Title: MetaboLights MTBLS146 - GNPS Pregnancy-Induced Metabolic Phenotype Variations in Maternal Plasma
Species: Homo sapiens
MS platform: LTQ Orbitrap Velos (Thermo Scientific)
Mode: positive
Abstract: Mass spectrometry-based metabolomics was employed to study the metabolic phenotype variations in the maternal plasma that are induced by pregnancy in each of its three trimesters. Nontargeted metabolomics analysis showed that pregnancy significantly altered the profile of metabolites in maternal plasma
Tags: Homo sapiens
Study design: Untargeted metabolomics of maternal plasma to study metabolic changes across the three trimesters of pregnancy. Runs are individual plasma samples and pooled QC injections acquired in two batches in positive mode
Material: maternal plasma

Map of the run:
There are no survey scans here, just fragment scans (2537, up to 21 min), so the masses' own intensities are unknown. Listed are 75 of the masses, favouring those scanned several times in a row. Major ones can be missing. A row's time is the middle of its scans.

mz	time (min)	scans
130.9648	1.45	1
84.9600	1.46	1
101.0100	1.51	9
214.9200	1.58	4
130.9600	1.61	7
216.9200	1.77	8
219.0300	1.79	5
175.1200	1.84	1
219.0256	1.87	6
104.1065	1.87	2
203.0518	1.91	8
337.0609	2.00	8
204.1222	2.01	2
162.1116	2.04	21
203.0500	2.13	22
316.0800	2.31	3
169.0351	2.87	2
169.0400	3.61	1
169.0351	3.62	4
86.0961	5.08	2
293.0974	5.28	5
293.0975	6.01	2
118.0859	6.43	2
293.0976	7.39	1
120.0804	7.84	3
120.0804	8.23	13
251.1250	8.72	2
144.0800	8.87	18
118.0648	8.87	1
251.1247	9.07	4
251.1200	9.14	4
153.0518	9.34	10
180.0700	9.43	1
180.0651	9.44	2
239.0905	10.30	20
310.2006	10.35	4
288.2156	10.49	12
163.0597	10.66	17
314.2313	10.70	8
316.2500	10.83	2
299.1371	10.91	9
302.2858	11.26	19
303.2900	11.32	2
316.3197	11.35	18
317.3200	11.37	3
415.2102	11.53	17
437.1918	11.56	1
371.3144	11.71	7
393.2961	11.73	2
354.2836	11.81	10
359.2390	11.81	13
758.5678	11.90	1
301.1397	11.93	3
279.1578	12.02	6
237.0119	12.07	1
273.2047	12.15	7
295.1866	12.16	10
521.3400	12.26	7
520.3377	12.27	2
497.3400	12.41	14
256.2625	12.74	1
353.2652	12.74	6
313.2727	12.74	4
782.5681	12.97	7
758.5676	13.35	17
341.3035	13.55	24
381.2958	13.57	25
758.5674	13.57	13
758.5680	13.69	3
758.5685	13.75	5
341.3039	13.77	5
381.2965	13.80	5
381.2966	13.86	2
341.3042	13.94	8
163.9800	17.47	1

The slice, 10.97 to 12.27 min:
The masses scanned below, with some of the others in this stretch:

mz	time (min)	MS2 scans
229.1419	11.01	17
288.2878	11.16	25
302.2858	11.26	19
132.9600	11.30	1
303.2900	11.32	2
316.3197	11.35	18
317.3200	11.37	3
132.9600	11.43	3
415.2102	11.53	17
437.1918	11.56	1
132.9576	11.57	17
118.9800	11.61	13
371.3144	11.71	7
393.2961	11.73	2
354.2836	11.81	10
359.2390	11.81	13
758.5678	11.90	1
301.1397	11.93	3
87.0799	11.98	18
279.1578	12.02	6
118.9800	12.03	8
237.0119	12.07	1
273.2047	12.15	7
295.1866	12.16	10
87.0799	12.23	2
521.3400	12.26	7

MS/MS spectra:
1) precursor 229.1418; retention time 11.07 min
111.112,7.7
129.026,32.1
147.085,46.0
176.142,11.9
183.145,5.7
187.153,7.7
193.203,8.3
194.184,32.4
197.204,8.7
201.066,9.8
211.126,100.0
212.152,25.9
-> Tentative composition C12H21O4+. A better scan would help confirm this. Some main peaks are unassigned, so the spectrum may be mixed.

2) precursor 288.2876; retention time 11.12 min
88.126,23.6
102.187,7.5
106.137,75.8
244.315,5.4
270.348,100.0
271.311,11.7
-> Tentative composition C17H38NO2+. A better scan would help confirm this. Some main peaks are unassigned, so the spectrum may be mixed.

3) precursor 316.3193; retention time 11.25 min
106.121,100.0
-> Tentative composition C19H42NO2+. A better scan would help confirm this. Some main peaks are unassigned, so the spectrum may be mixed.

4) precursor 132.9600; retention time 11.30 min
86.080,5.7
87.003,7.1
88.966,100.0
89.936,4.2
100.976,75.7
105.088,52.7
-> Likely inorganic or metal-containing ion. A better scan would help confirm this. (p = 0.78)

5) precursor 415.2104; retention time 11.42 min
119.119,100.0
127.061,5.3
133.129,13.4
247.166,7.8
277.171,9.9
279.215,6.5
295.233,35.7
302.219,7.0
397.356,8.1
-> Tentative composition C24H31O6+. A better scan would help confirm this. Some main peaks are unassigned, so the spectrum may be mixed.

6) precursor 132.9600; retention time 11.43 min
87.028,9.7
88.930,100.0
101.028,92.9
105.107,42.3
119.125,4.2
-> Likely inorganic or metal-containing ion. A better scan would help confirm this. (p = 0.78)

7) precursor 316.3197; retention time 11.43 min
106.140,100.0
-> Tentative composition C19H42NO2+. A better scan would help confirm this. Some main peaks are unassigned, so the spectrum may be mixed.

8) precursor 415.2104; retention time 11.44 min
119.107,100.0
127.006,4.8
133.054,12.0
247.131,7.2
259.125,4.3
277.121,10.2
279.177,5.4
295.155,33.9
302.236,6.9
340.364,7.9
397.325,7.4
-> Tentative composition C22H32NaO6+. A better scan would help confirm this. (p = 0.77).
Peak assignments:
m/z 295.155 C16H23O5+ (loss of C6H9NaO)
m/z 279.177 C13H27O6+ (loss of C9H5Na)
m/z 277.121 C19H17O2+
m/z 119.107 C6H15O2+

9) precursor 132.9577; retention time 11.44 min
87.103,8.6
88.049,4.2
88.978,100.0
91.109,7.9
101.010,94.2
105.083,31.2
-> Likely inorganic or metal-containing ion. A better scan would help confirm this. (p = 0.75)

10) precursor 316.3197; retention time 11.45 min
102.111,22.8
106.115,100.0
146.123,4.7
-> Tentative composition C19H42NO2+. A better scan would help confirm this. Some main peaks are unassigned, so the spectrum may be mixed.

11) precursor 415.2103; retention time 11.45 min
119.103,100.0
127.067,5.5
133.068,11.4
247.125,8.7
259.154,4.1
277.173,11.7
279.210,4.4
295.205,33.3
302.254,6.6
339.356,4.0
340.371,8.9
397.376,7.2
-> Tentative composition C24H31O6+. A better scan would help confirm this. Some main peaks are unassigned, so the spectrum may be mixed.

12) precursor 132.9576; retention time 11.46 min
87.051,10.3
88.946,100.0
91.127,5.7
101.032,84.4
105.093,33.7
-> Likely inorganic or metal-containing ion. A better scan would help confirm this. (p = 0.77)

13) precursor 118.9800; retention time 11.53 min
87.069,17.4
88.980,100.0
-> Likely inorganic or metal-containing ion. A better scan would help confirm this. (p = 0.78)

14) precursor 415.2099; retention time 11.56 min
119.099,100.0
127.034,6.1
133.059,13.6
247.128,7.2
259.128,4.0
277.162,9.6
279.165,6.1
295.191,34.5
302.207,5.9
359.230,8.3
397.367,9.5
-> Tentative composition C24H31O6+. A better scan would help confirm this. Some main peaks are unassigned, so the spectrum may be mixed.

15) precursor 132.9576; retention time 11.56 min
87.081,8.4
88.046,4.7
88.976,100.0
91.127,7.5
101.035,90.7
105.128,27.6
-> Likely inorganic or metal-containing ion. A better scan would help confirm this. (p = 0.67)

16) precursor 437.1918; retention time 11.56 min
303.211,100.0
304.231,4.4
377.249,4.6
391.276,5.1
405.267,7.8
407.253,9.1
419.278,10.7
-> Tentative composition C24H30NaO6+. Another ion of the same compound would help confirm this. (p = 0.65)

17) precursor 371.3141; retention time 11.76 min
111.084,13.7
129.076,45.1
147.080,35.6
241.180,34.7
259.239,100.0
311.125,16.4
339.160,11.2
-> Tentative composition C22H43O4+. A better scan would help confirm this. Some main peaks are unassigned, so the spectrum may be mixed.

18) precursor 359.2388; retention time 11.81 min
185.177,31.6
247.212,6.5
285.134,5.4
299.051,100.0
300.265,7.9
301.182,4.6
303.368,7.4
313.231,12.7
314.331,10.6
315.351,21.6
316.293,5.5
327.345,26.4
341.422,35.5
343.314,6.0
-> Likely siloxane background ion. A better scan would help confirm this. (p = 0.93)

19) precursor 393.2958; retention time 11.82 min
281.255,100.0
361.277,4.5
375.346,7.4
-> Tentative composition C22H42NaO4+. Another ion of the same compound would help confirm this. Some main peaks are unassigned, so the spectrum may be mixed.

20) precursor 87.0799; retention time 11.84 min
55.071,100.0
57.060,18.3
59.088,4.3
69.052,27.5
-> Tentative composition C5H11O+. A better scan would help confirm this. Some main peaks are unassigned, so the spectrum may be mixed.

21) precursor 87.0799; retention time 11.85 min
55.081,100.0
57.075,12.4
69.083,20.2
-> Tentative composition C5H11O+. A better scan would help confirm this. Some main peaks are unassigned, so the spectrum may be mixed.

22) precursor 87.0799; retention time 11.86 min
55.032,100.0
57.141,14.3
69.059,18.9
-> Tentative composition C5H11O+. A better scan would help confirm this. Some main peaks are unassigned, so the spectrum may be mixed.

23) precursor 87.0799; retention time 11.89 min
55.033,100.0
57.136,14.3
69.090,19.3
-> Tentative composition C5H11O+. A better scan would help confirm this. Some main peaks are unassigned, so the spectrum may be mixed.

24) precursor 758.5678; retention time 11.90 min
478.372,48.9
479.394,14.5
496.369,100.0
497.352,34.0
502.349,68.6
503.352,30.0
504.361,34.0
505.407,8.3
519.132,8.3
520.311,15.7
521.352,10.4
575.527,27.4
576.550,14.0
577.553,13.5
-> Tentative composition C42H81NO8P+. A better scan would help confirm this. (p = 0.74).
Peak assignments:
m/z 577.553 C38H73O3+ (loss of C4H8NO5P)
m/z 502.349 C23H53NO8P+

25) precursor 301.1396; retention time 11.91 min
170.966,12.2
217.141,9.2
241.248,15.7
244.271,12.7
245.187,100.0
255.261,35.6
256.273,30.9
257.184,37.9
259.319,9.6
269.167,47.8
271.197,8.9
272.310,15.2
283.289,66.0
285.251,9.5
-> Tentative composition C16H22NaO4+. Another ion of the same compound would help confirm this. Some main peaks are unassigned, so the spectrum may be mixed.

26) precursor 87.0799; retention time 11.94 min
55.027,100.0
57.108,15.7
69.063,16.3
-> Tentative composition C5H11O+. A better scan would help confirm this. Some main peaks are unassigned, so the spectrum may be mixed.

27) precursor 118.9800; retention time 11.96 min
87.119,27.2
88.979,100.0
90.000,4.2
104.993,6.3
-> Likely inorganic or metal-containing ion. A better scan would help confirm this. (p = 0.78)

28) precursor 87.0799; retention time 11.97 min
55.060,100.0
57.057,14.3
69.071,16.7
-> Ion formula C5H11O+; adduct and structure open. A better scan would help confirm this. Some main peaks are unassigned, so the spectrum may be mixed.

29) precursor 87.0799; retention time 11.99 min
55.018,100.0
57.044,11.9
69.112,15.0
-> Tentative composition C5H11O+. A better scan would help confirm this. Some main peaks are unassigned, so the spectrum may be mixed.

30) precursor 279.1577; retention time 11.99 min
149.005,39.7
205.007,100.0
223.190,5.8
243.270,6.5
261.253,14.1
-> Ion formula C16H23O4+; adduct and structure open. A better scan would help confirm this. Some main peaks are unassigned, so the spectrum may be mixed.

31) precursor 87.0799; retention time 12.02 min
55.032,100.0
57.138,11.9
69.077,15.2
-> Ion formula C5H11O+; adduct and structure open. A better scan would help confirm this. Some main peaks are unassigned, so the spectrum may be mixed.

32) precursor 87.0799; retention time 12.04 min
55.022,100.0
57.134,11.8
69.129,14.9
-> Tentative composition C5H11O+. A better scan would help confirm this. Some main peaks are unassigned, so the spectrum may be mixed.

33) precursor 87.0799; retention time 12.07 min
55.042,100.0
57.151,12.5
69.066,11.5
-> Ion formula C5H11O+; adduct and structure open. A better scan would help confirm this. Some main peaks are unassigned, so the spectrum may be mixed.

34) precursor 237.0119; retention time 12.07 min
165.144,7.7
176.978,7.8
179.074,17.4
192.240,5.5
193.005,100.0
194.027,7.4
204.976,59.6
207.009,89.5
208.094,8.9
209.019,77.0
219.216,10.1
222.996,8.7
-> Likely inorganic or metal-containing ion. A better scan would help confirm this. (p = 0.78)

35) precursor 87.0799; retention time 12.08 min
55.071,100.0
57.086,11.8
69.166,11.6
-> Tentative composition C5H11O+. A better scan would help confirm this. Some main peaks are unassigned, so the spectrum may be mixed.

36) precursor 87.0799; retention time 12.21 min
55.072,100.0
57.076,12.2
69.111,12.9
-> Ion formula C5H11O+; adduct and structure open. A better scan would help confirm this. Some main peaks are unassigned, so the spectrum may be mixed.

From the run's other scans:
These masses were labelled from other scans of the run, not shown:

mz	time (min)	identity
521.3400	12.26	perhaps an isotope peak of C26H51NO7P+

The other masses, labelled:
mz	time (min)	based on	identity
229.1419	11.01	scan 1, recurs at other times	tentatively C12H21O4+ (the spectrum may be mixed) (perhaps background, or a peak's tail)
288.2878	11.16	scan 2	tentatively C17H38NO2+ (the spectrum may be mixed)
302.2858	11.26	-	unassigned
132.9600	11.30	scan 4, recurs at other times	probably an inorganic or metal-containing ion (perhaps background, or a peak's tail)
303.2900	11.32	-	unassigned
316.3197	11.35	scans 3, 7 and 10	tentatively C19H42NO2+ (the spectrum may be mixed)
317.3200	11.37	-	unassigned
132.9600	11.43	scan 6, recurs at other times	probably an inorganic or metal-containing ion (perhaps background, or a peak's tail)
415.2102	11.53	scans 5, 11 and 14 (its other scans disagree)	tentatively C24H31O6+ (the spectrum may be mixed)
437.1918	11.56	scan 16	tentatively C24H30NaO6+
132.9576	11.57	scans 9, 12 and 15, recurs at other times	probably an inorganic or metal-containing ion (perhaps background, or a peak's tail)
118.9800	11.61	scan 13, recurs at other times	probably an inorganic or metal-containing ion (perhaps background, or a peak's tail)
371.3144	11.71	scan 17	tentatively C22H43O4+ (the spectrum may be mixed)
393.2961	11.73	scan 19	tentatively C22H42NaO4+ (the spectrum may be mixed)
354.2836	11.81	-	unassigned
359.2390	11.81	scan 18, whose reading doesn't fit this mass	unassigned
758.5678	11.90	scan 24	tentatively C42H81NO8P+
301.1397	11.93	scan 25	tentatively C16H22NaO4+ (the spectrum may be mixed)
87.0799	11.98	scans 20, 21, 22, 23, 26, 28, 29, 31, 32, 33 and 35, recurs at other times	tentatively C5H11O+ (the spectrum may be mixed) (perhaps background, or a peak's tail)
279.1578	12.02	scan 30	probably C16H23O4+ (the spectrum may be mixed)
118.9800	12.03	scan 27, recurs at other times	probably an inorganic or metal-containing ion (perhaps background, or a peak's tail)
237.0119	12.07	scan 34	probably an inorganic or metal-containing ion
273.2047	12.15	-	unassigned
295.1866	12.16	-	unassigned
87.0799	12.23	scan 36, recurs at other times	probably C5H11O+ (the spectrum may be mixed) (perhaps background, or a peak's tail)